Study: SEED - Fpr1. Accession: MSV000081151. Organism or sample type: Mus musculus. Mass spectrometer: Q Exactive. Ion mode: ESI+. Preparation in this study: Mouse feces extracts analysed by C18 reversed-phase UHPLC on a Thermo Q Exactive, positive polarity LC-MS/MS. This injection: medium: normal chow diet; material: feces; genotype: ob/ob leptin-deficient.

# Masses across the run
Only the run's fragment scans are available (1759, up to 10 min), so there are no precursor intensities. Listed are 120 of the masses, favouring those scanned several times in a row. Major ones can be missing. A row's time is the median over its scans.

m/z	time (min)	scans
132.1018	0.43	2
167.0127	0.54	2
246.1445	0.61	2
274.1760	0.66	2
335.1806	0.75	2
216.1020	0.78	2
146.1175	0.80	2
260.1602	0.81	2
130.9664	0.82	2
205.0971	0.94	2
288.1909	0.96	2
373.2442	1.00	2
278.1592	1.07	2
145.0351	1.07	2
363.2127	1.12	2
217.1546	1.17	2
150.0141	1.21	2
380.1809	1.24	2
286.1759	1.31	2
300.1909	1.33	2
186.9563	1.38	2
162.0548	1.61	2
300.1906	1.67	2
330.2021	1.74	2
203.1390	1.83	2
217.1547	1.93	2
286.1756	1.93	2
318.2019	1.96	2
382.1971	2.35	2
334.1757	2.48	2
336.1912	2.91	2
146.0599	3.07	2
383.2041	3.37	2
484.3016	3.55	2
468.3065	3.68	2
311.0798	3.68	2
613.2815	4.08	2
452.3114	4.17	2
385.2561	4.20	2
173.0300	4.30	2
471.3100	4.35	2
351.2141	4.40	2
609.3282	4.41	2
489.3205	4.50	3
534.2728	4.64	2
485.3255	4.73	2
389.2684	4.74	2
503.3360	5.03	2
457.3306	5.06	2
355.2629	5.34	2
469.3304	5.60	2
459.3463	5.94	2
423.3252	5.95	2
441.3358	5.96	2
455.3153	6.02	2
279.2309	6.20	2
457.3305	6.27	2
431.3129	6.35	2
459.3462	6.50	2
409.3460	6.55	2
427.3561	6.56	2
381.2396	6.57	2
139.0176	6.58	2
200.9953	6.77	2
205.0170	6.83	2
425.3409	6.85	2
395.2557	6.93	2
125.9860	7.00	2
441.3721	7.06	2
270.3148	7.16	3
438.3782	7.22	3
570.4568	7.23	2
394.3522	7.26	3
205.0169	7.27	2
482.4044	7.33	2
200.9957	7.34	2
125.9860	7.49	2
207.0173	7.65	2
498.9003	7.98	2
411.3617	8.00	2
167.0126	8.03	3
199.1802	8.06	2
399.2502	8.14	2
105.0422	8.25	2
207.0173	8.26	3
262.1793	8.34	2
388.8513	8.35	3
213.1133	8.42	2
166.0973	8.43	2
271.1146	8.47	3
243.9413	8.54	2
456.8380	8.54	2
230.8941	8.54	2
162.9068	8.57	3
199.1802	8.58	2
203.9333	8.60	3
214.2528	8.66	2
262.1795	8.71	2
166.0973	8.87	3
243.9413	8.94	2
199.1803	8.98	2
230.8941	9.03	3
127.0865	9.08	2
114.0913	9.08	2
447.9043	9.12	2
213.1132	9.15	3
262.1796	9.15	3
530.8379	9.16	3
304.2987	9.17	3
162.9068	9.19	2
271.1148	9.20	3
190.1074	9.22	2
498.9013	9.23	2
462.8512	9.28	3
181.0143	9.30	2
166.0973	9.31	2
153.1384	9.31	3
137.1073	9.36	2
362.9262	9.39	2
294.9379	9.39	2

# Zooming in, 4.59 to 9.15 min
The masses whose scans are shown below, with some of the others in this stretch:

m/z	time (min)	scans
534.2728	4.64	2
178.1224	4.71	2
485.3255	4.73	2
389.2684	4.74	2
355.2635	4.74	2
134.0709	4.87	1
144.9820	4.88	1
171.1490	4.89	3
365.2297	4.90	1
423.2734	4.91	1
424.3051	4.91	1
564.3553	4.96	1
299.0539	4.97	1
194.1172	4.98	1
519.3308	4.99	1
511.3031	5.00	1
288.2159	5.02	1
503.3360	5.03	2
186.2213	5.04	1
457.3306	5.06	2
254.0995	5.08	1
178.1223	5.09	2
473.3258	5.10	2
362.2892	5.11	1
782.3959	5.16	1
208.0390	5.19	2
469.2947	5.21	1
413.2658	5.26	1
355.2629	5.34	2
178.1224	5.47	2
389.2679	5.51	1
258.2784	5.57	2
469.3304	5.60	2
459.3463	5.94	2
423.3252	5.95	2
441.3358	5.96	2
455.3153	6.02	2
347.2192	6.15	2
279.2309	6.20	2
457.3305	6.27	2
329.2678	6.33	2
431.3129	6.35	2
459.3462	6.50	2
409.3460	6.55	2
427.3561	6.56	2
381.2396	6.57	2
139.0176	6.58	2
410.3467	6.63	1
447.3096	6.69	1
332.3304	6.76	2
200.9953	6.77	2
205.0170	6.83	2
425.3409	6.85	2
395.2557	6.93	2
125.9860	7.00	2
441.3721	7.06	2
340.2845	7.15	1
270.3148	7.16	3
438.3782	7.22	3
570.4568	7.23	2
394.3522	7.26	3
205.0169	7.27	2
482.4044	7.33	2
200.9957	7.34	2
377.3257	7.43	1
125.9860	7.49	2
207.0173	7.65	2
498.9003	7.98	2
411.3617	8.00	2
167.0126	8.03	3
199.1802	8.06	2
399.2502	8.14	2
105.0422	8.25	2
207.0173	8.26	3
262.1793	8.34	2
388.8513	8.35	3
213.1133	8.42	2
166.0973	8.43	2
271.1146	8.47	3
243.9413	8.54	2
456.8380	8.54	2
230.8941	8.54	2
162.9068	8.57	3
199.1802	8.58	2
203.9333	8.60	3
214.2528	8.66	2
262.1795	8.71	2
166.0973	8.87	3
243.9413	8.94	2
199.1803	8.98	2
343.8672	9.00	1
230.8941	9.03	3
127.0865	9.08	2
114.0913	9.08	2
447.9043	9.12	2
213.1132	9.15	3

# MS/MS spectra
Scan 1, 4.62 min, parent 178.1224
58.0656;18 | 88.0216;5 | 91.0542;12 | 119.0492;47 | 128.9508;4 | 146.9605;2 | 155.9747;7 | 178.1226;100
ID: The ion is C11H16NO+.
Candidates for C11H16NO [M]+, with the chance of each:
(3-formylphenyl)methyl-trimethylazanium, C[N+](C)(C)Cc1cccc(C=O)c1 0.34
(2-formylphenyl)methyl-trimethylazanium, C[N+](C)(C)Cc1ccccc1C=O 0.27
trimethyl(phenacyl)azanium, C[N+](C)(C)CC(=O)c1ccccc1 0.16
(4-formylphenyl)methyl-trimethylazanium, C[N+](C)(C)Cc1ccc(C=O)cc1 0.04
none of these 0.19
Peaks:
58.0656 = C3H8N+
91.0542 = C7H7+
119.0492 = C8H7O+
178.1226 = C11H16NO+ (precursor)

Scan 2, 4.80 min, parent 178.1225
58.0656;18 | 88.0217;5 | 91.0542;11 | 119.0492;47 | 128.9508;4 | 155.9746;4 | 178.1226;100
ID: The ion is C11H16NO+. Class: Benzene and substituted derivatives.
Candidates for C11H16NO [M]+, with the chance of each:
(3-formylphenyl)methyl-trimethylazanium, C[N+](C)(C)Cc1cccc(C=O)c1 0.34
(2-formylphenyl)methyl-trimethylazanium, C[N+](C)(C)Cc1ccccc1C=O 0.27
trimethyl(phenacyl)azanium, C[N+](C)(C)CC(=O)c1ccccc1 0.16
(4-formylphenyl)methyl-trimethylazanium, C[N+](C)(C)Cc1ccc(C=O)cc1 0.04
none of these 0.19
Peaks:
58.0656 = C3H8N+
91.0542 = C7H7+
119.0492 = C8H7O+
178.1226 = C11H16NO+ (precursor)

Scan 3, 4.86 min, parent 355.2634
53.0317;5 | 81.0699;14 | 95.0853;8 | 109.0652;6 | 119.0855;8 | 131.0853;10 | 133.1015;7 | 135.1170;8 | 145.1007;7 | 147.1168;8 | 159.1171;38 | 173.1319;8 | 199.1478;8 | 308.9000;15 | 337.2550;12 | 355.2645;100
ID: The ion is C24H35O2+. Class: Steroids and steroid derivatives.
Candidates, with the chance of each:
CC(CCC(=O)O)C1CCC2C3CC(=O)C4CC(O)CCC4(C)C3CCC12C as [M+H-2H2O]+ 0.12
CC12CCC(O)CC1=CC(=O)C1C2CCC2(C)C(C3=CCCC3)CCC12 as [M+H]+ 0.09
C#CCC(C)C1CCC2C(=CC=C3CC(O)CC(O)C3=C)CCCC21C as [M+H]+ 0.06
none of these 0.73
Peaks:
81.0699 = C6H9+
95.0853 = C7H11+
109.0652 = C7H9O+
119.0855 = C9H11+
131.0853 = C10H11+
133.1015 = C10H13+
135.1170 = C10H15+
145.1007 = C11H13+
147.1168 = C11H15+
159.1171 = C12H15+
173.1319 = C13H17+
199.1478 = C15H19+
355.2645 = C24H35O2+ (precursor)

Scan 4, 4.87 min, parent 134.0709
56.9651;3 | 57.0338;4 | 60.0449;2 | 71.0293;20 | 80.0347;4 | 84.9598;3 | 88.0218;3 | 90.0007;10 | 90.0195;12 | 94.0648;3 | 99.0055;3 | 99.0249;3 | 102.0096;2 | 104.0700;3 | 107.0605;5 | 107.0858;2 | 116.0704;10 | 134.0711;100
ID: Losses from the precursor: HCN to 107.0605. Low-mass fragments fit 107.0605 C6H7N2+, 60.0449 C2H6NO+, 57.0338 C3H5O+.

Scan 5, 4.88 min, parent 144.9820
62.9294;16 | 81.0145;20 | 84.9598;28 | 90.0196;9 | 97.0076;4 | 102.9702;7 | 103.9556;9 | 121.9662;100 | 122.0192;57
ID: Reads as inorganic or metal-containing ion.

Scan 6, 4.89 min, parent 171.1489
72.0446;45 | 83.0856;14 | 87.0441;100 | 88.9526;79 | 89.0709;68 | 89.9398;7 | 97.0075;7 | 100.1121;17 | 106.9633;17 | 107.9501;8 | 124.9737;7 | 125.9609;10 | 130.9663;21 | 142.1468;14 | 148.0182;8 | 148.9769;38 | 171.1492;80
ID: Likely formula C9H18N2O ([M+H]+, ion C9H19N2O+). Much of the strong signal is not assigned to this ion.

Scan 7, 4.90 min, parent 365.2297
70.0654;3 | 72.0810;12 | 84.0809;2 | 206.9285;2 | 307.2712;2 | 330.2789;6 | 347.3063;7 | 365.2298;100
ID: Low-mass fragments fit 84.0809 C5H10N+, 72.0810 C4H10N+, 70.0654 C4H8N+. Commonly read as 70.0654 (proline immonium), though other structures fit.

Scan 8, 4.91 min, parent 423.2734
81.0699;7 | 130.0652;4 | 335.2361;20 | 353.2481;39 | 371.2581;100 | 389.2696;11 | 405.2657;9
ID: The ion is C24H39O6+.

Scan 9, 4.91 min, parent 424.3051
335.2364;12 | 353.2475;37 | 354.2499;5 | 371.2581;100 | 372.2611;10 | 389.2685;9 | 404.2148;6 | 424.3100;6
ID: Likely 3-Dehydrocholic acid, CC(CCC(=O)O)C1CCC2C3C(O)CC4CC(=O)CCC4(C)C3CC(O)C12C or a close isomer (C24H38O5, [M+NH4]+). Class: Steroids and steroid derivatives.
Candidates for C24H38O5 [M+NH4]+, with the chance of each:
3-Dehydrocholic acid, CC(CCC(=O)O)C1CCC2C3C(O)CC4CC(=O)CCC4(C)C3CC(O)C12C 0.39
none of these 0.61
Peaks:
335.2364 = C24H31O+
353.2475 = C24H33O2+
371.2581 = C24H35O3+
389.2685 = C24H37O4+
424.3100 = C24H42NO5+ (precursor)

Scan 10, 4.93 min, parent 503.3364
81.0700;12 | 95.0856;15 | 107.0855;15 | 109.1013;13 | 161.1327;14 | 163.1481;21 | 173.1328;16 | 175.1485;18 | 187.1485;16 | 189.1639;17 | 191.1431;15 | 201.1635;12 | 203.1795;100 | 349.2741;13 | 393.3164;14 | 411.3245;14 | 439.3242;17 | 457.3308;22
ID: Likely Medicagenic acid, CC1(C)CCC2(C(=O)O)CCC3(C)C(=CCC4C5(C)CC(O)C(O)C(C)(C(=O)O)C5CCC43C)C2C1 or a close isomer (C30H46O6, [M+H]+). Class: Prenol lipids.
Candidates for C30H46O6 [M+H]+, with the chance of each:
Medicagenic acid, CC1(C)CCC2(C(=O)O)CCC3(C)C(=CCC4C5(C)CC(O)C(O)C(C)(C(=O)O)C5CCC43C)C2C1 0.35
none of these 0.65
Peaks:
81.0700 = C6H9+
95.0856 = C7H11+
107.0855 = C8H11+
109.1013 = C8H13+
161.1327 = C12H17+
163.1481 = C12H19+
173.1328 = C13H17+
175.1485 = C13H19+
187.1485 = C14H19+
189.1639 = C14H21+
191.1431 = C13H19O+
201.1635 = C15H21+
203.1795 = C15H23+
349.2741 = C22H37O3+
393.3164 = C28H41O+
411.3245 = C28H43O2+
457.3308 = C29H45O4+

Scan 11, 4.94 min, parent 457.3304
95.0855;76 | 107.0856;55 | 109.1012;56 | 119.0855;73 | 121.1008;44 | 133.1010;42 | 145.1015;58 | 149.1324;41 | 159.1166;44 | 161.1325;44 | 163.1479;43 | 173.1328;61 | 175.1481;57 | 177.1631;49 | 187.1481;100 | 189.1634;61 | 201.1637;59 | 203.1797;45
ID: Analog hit: Asiatic Acid | CC1CCC2(C(=O)O)CCC3(C)C(=CCC4C5(C)CC(O)C(O)C(C)(CO)C5CCC43C)C2C1C | [M+H-H2O]+ | delta -14.0157 | -CH2. Ion formula C29H45O4+. The scaffold is a hypothesis.
Peaks:
95.0855 = C7H11+
107.0856 = C8H11+
109.1012 = C8H13+
119.0855 = C9H11+
121.1008 = C9H13+
133.1010 = C10H13+
145.1015 = C11H13+
149.1324 = C11H17+
159.1166 = C12H15+
161.1325 = C12H17+
163.1479 = C12H19+
173.1328 = C13H17+
175.1481 = C13H19+
177.1631 = C13H21+
187.1481 = C14H19+
189.1634 = C14H21+
201.1637 = C15H21+
203.1797 = C15H23+

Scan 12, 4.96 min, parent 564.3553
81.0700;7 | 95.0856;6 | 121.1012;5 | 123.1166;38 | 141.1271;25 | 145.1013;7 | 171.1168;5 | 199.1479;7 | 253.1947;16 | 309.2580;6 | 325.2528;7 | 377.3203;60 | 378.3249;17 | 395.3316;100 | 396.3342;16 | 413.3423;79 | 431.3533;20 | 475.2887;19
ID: Likely formula C28H50O8S ([M+NH4]+, ion C28H54NO8S+).

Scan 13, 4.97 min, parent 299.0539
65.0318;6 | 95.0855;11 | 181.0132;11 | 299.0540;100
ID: Best ion formula, uncertain: C16H11O6+.

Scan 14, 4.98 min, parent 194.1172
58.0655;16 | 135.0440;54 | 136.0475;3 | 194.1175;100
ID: [M]+ of C11H16NO2; best candidate, uncertain: (4-carboxyphenyl)methyl-trimethylazanium, C[N+](C)(C)Cc1ccc(C(=O)O)cc1.
Candidates for C11H16NO2 [M]+, with the chance of each:
(4-carboxyphenyl)methyl-trimethylazanium, C[N+](C)(C)Cc1ccc(C(=O)O)cc1 0.58
(3-carboxyphenyl)methyl-trimethylazanium, C[N+](C)(C)Cc1cccc(C(=O)O)c1 0.06
none of these 0.36
Peaks:
58.0655 = C3H8N+
135.0440 = C8H7O2+
194.1175 = C11H16NO2+ (precursor)

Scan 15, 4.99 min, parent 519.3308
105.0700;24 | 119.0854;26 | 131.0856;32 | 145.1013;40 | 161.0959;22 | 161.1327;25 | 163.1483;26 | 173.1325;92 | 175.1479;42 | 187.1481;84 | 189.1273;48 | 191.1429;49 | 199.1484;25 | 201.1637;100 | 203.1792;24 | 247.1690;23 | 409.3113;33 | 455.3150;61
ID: Likely CC1(C)CCC2(C(=O)O)CCC3(C)C(=CCC4C5(C)CC(O)C(O)C(C)(C(=O)O)C5CCC43C)C2C1O or a close isomer (C30H46O7, [M+H]+). Class: Prenol lipids.
Peaks:
105.0700 = C8H9+
119.0854 = C9H11+
131.0856 = C10H11+
145.1013 = C11H13+
161.0959 = C11H13O+
161.1327 = C12H17+
163.1483 = C12H19+
173.1325 = C13H17+
175.1479 = C13H19+
187.1481 = C14H19+
189.1273 = C13H17O+
191.1429 = C13H19O+
199.1484 = C15H19+
201.1637 = C15H21+
203.1792 = C15H23+
247.1690 = C16H23O2+
409.3113 = C28H41O2+
455.3150 = C29H43O4+

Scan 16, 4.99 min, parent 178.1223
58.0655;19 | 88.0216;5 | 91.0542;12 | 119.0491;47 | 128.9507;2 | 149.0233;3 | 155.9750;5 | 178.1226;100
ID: The ion is C11H16NO+.
Candidates for C11H16NO [M]+, with the chance of each:
(3-formylphenyl)methyl-trimethylazanium, C[N+](C)(C)Cc1cccc(C=O)c1 0.34
(2-formylphenyl)methyl-trimethylazanium, C[N+](C)(C)Cc1ccccc1C=O 0.27
trimethyl(phenacyl)azanium, C[N+](C)(C)CC(=O)c1ccccc1 0.16
(4-formylphenyl)methyl-trimethylazanium, C[N+](C)(C)Cc1ccc(C=O)cc1 0.04
none of these 0.19
Peaks:
58.0655 = C3H8N+
91.0542 = C7H7+
119.0491 = C8H7O+
178.1226 = C11H16NO+ (precursor)

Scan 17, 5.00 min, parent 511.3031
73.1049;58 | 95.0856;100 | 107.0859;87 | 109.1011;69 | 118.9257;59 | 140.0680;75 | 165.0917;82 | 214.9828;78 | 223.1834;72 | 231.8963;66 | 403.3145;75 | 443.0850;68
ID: The ion is C29H44NaO6+. Another ion of the same compound would help confirm this.

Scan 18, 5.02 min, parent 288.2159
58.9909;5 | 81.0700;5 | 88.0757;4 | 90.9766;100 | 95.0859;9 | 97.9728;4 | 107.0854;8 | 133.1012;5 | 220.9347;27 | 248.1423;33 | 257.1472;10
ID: Low-mass fragments fit 95.0859 C7H11+, 81.0700 C6H9+.

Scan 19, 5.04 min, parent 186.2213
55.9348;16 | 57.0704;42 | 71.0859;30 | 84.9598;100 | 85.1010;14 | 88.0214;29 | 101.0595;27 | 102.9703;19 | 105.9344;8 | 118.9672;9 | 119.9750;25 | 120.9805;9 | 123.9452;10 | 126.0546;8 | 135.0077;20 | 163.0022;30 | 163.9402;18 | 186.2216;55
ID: The ion is C12H28N+. Much of the strong signal is not assigned to this ion.

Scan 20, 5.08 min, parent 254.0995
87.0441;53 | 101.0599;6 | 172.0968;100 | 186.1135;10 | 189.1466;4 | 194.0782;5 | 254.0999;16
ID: [M+Na]+ of C10H17NO5; best candidate, uncertain: 2-[acetyl(2-acetyloxyethyl)amino]ethyl acetate, CC(=O)OCCN(CCOC(C)=O)C(C)=O.
Candidates for C10H17NO5 [M+Na]+, with the chance of each:
2-[acetyl(2-acetyloxyethyl)amino]ethyl acetate, CC(=O)OCCN(CCOC(C)=O)C(C)=O 0.65
none of these 0.35
Peaks:
87.0441 = C4H7O2+
101.0599 = C5H9O2+
172.0968 = C8H14NO3+
194.0782 = C8H13NNaO3+
254.0999 = C10H17NNaO5+ (precursor)

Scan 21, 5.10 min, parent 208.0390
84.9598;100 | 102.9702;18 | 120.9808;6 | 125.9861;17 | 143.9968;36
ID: Reads as calcium adduct ion (CaC7H10N3O2+).

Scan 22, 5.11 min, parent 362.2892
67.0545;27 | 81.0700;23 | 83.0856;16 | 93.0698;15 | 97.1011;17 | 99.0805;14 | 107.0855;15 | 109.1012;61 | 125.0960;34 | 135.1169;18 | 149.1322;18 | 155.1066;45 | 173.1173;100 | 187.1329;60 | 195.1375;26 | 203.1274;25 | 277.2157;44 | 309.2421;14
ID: Likely formula C19H36O5 ([M+NH4]+, ion C19H40NO5+). Class: Fatty Acyls.
Peaks:
67.0545 = C5H7+
81.0700 = C6H9+
83.0856 = C6H11+
93.0698 = C7H9+
97.1011 = C7H13+
99.0805 = C6H11O+
107.0855 = C8H11+
109.1012 = C8H13+
125.0960 = C8H13O+
135.1169 = C10H15+
149.1322 = C11H17+
155.1066 = C9H15O2+
173.1173 = C9H17O3+
187.1329 = C10H19O3+
195.1375 = C12H19O2+
203.1274 = C10H19O4+
277.2157 = C18H29O2+
309.2421 = C19H33O3+

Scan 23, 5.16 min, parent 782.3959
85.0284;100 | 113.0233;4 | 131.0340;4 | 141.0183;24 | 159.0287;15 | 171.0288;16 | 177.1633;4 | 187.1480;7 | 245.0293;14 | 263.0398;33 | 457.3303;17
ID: Likely formula C39H56O15 ([M+NH4]+, ion C39H60NO15+).
Peaks:
85.0284 = C4H5O2+
113.0233 = C5H5O3+
131.0340 = C5H7O4+
141.0183 = C6H5O4+
159.0287 = C6H7O5+
171.0288 = C7H7O5+
177.1633 = C13H21+
187.1480 = C14H19+
245.0293 = C9H9O8+
263.0398 = C9H11O9+
457.3303 = C29H45O4+

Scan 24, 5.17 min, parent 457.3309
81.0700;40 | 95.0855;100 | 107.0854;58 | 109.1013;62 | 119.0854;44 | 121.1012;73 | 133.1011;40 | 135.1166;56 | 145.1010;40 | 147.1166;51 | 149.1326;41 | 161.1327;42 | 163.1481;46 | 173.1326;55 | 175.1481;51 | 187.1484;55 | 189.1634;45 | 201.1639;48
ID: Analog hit: Betulonic acid | C=C(C)C1CCC2(C(=O)O)CCC3(C)C(CCC4C5(C)CCC(=O)C(C)(C)C5CCC43C)C12 | [M+H]+ | delta +1.9793 | +O -CH2. So [M+H]+ of C29H44O4. The link is tentative.
Peaks:
81.0700 = C6H9+
95.0855 = C7H11+
107.0854 = C8H11+
109.1013 = C8H13+
119.0854 = C9H11+
121.1012 = C9H13+
133.1011 = C10H13+
135.1166 = C10H15+
145.1010 = C11H13+
147.1166 = C11H15+
149.1326 = C11H17+
161.1327 = C12H17+
163.1481 = C12H19+
173.1326 = C13H17+
175.1481 = C13H19+
187.1484 = C14H19+
189.1634 = C14H21+
201.1639 = C15H21+

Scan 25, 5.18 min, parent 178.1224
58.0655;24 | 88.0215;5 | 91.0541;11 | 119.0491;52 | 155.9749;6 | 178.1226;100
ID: The ion is C11H16NO+. Class: Benzene and substituted derivatives.
Candidates for C11H16NO [M]+, with the chance of each:
(3-formylphenyl)methyl-trimethylazanium, C[N+](C)(C)Cc1cccc(C=O)c1 0.34
(2-formylphenyl)methyl-trimethylazanium, C[N+](C)(C)Cc1ccccc1C=O 0.27
trimethyl(phenacyl)azanium, C[N+](C)(C)CC(=O)c1ccccc1 0.16
(4-formylphenyl)methyl-trimethylazanium, C[N+](C)(C)Cc1ccc(C=O)cc1 0.04
none of these 0.19
Peaks:
58.0655 = C3H8N+
91.0541 = C7H7+
119.0491 = C8H7O+
178.1226 = C11H16NO+ (precursor)

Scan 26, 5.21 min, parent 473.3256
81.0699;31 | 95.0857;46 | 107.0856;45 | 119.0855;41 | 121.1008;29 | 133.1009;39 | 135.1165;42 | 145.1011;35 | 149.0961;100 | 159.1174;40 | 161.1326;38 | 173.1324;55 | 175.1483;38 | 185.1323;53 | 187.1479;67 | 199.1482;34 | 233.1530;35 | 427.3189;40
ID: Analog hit: Platanic acid | CC(=O)C1CCC2(C(=O)O)CCC3(C)C(CCC4C5(C)CCC(O)C(C)(C)C5CCC43C)C12 | [M+H]+ | delta +13.9793 | +O -H2. Likely C29H44O5, observed as [M+H]+. Reads as CH2 oxidized to a carbonyl. Treat the relationship as a lead only.
Peaks:
81.0699 = C6H9+
95.0857 = C7H11+
107.0856 = C8H11+
119.0855 = C9H11+
121.1008 = C9H13+
133.1009 = C10H13+
135.1165 = C10H15+
145.1011 = C11H13+
149.0961 = C10H13O+
159.1174 = C12H15+
161.1326 = C12H17+
173.1324 = C13H17+
175.1483 = C13H19+
185.1323 = C14H17+
187.1479 = C14H19+
233.1530 = C15H21O2+
427.3189 = C28H43O3+

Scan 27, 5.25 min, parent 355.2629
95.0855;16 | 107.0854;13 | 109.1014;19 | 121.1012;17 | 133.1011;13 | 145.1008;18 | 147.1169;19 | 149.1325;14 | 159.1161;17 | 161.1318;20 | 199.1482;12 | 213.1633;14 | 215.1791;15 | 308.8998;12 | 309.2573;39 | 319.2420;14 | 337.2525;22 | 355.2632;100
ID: The ion is C24H35O2+. Class: Steroids and steroid derivatives.
Peaks:
95.0855 = C7H11+
107.0854 = C8H11+
109.1014 = C8H13+
121.1012 = C9H13+
133.1011 = C10H13+
145.1008 = C11H13+
147.1169 = C11H15+
149.1325 = C11H17+
159.1161 = C12H15+
161.1318 = C12H17+
199.1482 = C15H19+
213.1633 = C16H21+
215.1791 = C16H23+
309.2573 = C23H33+
319.2420 = C24H31+
337.2525 = C24H33O+
355.2632 = C24H35O2+ (precursor)

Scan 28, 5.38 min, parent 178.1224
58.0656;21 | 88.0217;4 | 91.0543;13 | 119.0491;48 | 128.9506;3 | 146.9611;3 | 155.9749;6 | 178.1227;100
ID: The ion is C11H16NO+.
Candidates for C11H16NO [M]+, with the chance of each:
(3-formylphenyl)methyl-trimethylazanium, C[N+](C)(C)Cc1cccc(C=O)c1 0.34
(2-formylphenyl)methyl-trimethylazanium, C[N+](C)(C)Cc1ccccc1C=O 0.27
trimethyl(phenacyl)azanium, C[N+](C)(C)CC(=O)c1ccccc1 0.16
(4-formylphenyl)methyl-trimethylazanium, C[N+](C)(C)Cc1ccc(C=O)cc1 0.04
none of these 0.19
Peaks:
58.0656 = C3H8N+
91.0543 = C7H7+
119.0491 = C8H7O+
178.1227 = C11H16NO+ (precursor)

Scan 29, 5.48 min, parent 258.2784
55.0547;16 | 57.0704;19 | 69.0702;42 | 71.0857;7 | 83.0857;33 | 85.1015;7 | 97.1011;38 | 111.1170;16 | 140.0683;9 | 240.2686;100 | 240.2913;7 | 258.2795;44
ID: Likely formula C16H35NO ([M+H]+, ion C16H36NO+).
Candidates for C16H35NO [M+H]+, with the chance of each:
1-aminohexadecan-2-ol, CCCCCCCCCCCCCCC(O)CN 0.22
CCCCCCCCCCCCC(O)CCCN (in silico) 0.03
none of these 0.75
Peaks:
55.0547 = C4H7+
57.0704 = C4H9+
69.0702 = C5H9+
71.0857 = C5H11+
83.0857 = C6H11+
85.1015 = C6H13+
97.1011 = C7H13+
111.1170 = C8H15+
240.2686 = C16H34N+
258.2795 = C16H36NO+ (precursor)

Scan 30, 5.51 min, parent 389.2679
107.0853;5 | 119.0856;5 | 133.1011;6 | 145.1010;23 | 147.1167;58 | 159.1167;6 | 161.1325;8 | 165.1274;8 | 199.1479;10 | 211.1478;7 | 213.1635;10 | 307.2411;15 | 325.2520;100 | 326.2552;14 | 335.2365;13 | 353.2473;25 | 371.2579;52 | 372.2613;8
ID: The ion is C24H37O4+. Class: Steroids and steroid derivatives.
Peaks:
107.0853 = C8H11+
119.0856 = C9H11+
133.1011 = C10H13+
145.1010 = C11H13+
147.1167 = C11H15+
159.1167 = C12H15+
161.1325 = C12H17+
165.1274 = C11H17O+
199.1479 = C15H19+
211.1478 = C16H19+
213.1635 = C16H21+
307.2411 = C23H31+
325.2520 = C23H33O+
335.2365 = C24H31O+
353.2473 = C24H33O2+
371.2579 = C24H35O3+

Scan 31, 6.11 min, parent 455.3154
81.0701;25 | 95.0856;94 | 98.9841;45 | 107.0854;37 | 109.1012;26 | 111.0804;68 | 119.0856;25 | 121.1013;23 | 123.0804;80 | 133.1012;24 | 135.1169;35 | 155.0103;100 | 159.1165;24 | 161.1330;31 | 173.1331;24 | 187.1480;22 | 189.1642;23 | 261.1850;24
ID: The ion is C29H43O4+.
Peaks:
81.0701 = C6H9+
95.0856 = C7H11+
107.0854 = C8H11+
109.1012 = C8H13+
111.0804 = C7H11O+
119.0856 = C9H11+
121.1013 = C9H13+
123.0804 = C8H11O+
133.1012 = C10H13+
135.1169 = C10H15+
159.1165 = C12H15+
161.1330 = C12H17+
173.1331 = C13H17+
187.1480 = C14H19+
189.1642 = C14H21+
261.1850 = C17H25O2+

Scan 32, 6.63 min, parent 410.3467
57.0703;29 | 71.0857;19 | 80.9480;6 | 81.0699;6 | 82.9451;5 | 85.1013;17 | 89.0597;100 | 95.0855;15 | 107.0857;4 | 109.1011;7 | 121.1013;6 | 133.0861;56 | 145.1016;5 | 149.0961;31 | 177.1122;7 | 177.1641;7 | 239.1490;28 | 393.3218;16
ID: Likely formula C21H44O6 ([M+NH4]+, ion C21H48NO6+).
Candidates for C21H44O6 [M+NH4]+, with the chance of each:
2-[2-[2-[2-(2-undecoxyethoxy)ethoxy]ethoxy]ethoxy]ethanol, CCCCCCCCCCCOCCOCCOCCOCCOCCO 0.26
CCCCCCCCCC(C)OCCOCCOCCOCCOCCO 0.22
none of these 0.52
Peaks:
57.0703 = C4H9+
71.0857 = C5H11+
81.0699 = C6H9+
85.1013 = C6H13+
95.0855 = C7H11+
107.0857 = C8H11+
109.1011 = C8H13+
121.1013 = C9H13+
145.1016 = C11H13+
149.0961 = C10H13O+
177.1641 = C13H21+
239.1490 = C10H23O6+
393.3218 = C21H45O6+

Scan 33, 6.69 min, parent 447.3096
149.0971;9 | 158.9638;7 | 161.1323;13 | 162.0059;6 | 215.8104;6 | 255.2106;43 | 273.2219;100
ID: Likely formula C27H42O5 ([M+H]+, ion C27H43O5+).
Peaks:
161.1323 = C12H17+
255.2106 = C19H27+
273.2219 = C19H29O+

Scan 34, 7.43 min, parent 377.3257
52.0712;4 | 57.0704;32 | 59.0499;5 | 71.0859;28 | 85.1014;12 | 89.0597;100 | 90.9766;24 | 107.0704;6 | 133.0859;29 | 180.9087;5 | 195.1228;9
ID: The ion is C21H45O5+. Class: Organooxygen compounds.
Peaks:
57.0704 = C4H9+
59.0499 = C3H7O+
71.0859 = C5H11+
85.1014 = C6H13+
107.0704 = C4H11O3+
195.1228 = C8H19O5+

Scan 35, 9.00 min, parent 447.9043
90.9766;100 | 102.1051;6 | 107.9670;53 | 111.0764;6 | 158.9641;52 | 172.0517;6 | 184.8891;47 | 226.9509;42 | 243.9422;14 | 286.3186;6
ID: Reads as inorganic or metal-containing ion.

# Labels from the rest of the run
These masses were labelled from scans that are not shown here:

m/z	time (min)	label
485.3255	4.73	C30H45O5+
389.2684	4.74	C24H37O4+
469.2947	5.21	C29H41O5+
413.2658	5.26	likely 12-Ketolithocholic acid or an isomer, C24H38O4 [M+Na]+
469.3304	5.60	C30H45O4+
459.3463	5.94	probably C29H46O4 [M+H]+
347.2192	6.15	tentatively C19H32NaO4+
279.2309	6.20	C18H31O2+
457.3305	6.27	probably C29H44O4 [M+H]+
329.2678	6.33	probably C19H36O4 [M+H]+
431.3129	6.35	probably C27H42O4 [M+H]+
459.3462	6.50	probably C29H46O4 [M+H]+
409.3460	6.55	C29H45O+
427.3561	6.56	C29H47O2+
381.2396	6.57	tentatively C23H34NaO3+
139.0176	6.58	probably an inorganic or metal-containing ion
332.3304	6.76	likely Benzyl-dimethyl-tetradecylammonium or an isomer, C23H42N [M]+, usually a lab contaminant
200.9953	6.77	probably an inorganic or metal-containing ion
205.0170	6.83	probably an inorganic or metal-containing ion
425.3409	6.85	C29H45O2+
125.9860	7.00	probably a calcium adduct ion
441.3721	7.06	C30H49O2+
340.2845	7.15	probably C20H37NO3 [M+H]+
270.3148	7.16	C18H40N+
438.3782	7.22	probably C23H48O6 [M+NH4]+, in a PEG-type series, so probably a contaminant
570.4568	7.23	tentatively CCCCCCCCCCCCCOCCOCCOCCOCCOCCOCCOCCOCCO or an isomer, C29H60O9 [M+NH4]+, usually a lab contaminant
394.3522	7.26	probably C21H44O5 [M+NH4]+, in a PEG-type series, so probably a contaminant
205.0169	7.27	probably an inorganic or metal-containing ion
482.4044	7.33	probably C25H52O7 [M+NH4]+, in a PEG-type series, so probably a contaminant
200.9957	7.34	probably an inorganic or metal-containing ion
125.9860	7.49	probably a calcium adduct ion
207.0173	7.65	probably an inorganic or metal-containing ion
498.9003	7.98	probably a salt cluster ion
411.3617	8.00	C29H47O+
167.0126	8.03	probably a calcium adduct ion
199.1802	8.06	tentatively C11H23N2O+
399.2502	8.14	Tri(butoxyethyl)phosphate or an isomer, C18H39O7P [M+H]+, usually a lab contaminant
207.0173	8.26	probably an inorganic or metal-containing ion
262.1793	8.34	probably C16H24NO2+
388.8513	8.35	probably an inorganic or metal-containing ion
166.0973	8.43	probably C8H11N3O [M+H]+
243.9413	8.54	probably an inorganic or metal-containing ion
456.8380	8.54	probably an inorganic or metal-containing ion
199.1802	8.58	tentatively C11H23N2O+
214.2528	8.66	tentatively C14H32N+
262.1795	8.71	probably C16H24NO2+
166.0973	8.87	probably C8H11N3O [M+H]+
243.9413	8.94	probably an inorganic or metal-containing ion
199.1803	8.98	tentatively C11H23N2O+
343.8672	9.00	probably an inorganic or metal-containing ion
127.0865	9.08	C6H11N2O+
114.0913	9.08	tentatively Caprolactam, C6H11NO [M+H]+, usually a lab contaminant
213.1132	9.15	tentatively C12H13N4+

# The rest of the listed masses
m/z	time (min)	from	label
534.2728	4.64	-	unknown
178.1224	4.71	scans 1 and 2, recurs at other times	C11H16NO+ (perhaps background, or a peak's tail)
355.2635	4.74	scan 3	C24H35O2+
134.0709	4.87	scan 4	unknown
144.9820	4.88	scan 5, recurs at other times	probably an inorganic or metal-containing ion (perhaps background, or a peak's tail)
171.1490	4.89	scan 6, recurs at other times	probably C9H18N2O [M+H]+ (the spectrum may be mixed) (perhaps background, or a peak's tail)
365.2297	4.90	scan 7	unknown
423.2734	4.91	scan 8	probably C24H39O6+
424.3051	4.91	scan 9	likely 3-Dehydrocholic acid or an isomer, C24H38O5 [M+NH4]+
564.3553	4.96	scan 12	probably C28H50O8S [M+NH4]+
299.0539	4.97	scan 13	tentatively C16H11O6+
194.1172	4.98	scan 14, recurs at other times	tentatively (4-carboxyphenyl)methyl-trimethylazanium, C11H16NO2 [M]+, usually a lab contaminant (perhaps background, or a peak's tail)
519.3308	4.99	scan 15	likely CC1(C)CCC2(C(=O)O)CCC3(C)C(=CCC4C5(C)CC(O)C(O)C(C)(C(=O)O)C5CCC43C)C2C1O or an isomer, C30H46O7 [M+H]+
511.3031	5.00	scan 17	probably C29H44NaO6+
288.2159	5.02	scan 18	unknown
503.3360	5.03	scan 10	likely Medicagenic acid or an isomer, C30H46O6 [M+H]+
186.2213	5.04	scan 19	probably C12H28N+ (the spectrum may be mixed)
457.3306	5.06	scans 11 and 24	probably C29H44O4 [M+H]+
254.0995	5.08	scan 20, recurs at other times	tentatively 2-[acetyl(2-acetyloxyethyl)amino]ethyl acetate, C10H17NO5 [M+Na]+, usually a lab contaminant (perhaps background, or a peak's tail)
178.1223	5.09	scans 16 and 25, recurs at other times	C11H16NO+ (perhaps background, or a peak's tail)
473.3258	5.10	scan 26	probably C29H44O5 [M+H]+
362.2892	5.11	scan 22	probably C19H36O5 [M+NH4]+
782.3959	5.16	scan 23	probably C39H56O15 [M+NH4]+
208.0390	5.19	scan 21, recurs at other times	probably a calcium adduct ion (perhaps background, or a peak's tail)
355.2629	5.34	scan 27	C24H35O2+
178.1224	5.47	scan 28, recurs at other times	C11H16NO+ (perhaps background, or a peak's tail)
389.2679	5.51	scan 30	C24H37O4+
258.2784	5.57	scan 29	probably C16H35NO [M+H]+
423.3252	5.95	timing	probably [M+H-2H2O]+ of the molecule that gives 459.3463 (C29H46O4)
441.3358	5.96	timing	probably [M+H-H2O]+ of the molecule that gives 459.3463 (C29H46O4)
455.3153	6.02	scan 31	C29H43O4+
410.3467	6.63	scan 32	probably C21H44O6 [M+NH4]+
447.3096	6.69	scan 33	probably C27H42O5 [M+H]+
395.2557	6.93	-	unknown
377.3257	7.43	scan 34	C21H45O5+
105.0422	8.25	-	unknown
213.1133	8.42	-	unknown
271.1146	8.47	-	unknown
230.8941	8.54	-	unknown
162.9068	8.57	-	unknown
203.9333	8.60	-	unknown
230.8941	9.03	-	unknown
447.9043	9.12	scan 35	probably an inorganic or metal-containing ion

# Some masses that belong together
- At 5.94 min, 3 masses probably come from one molecule, C29H46O4: 459.3463 [M+H]+, 441.3358 [M+H-H2O]+ and 423.3252 [M+H-2H2O]+.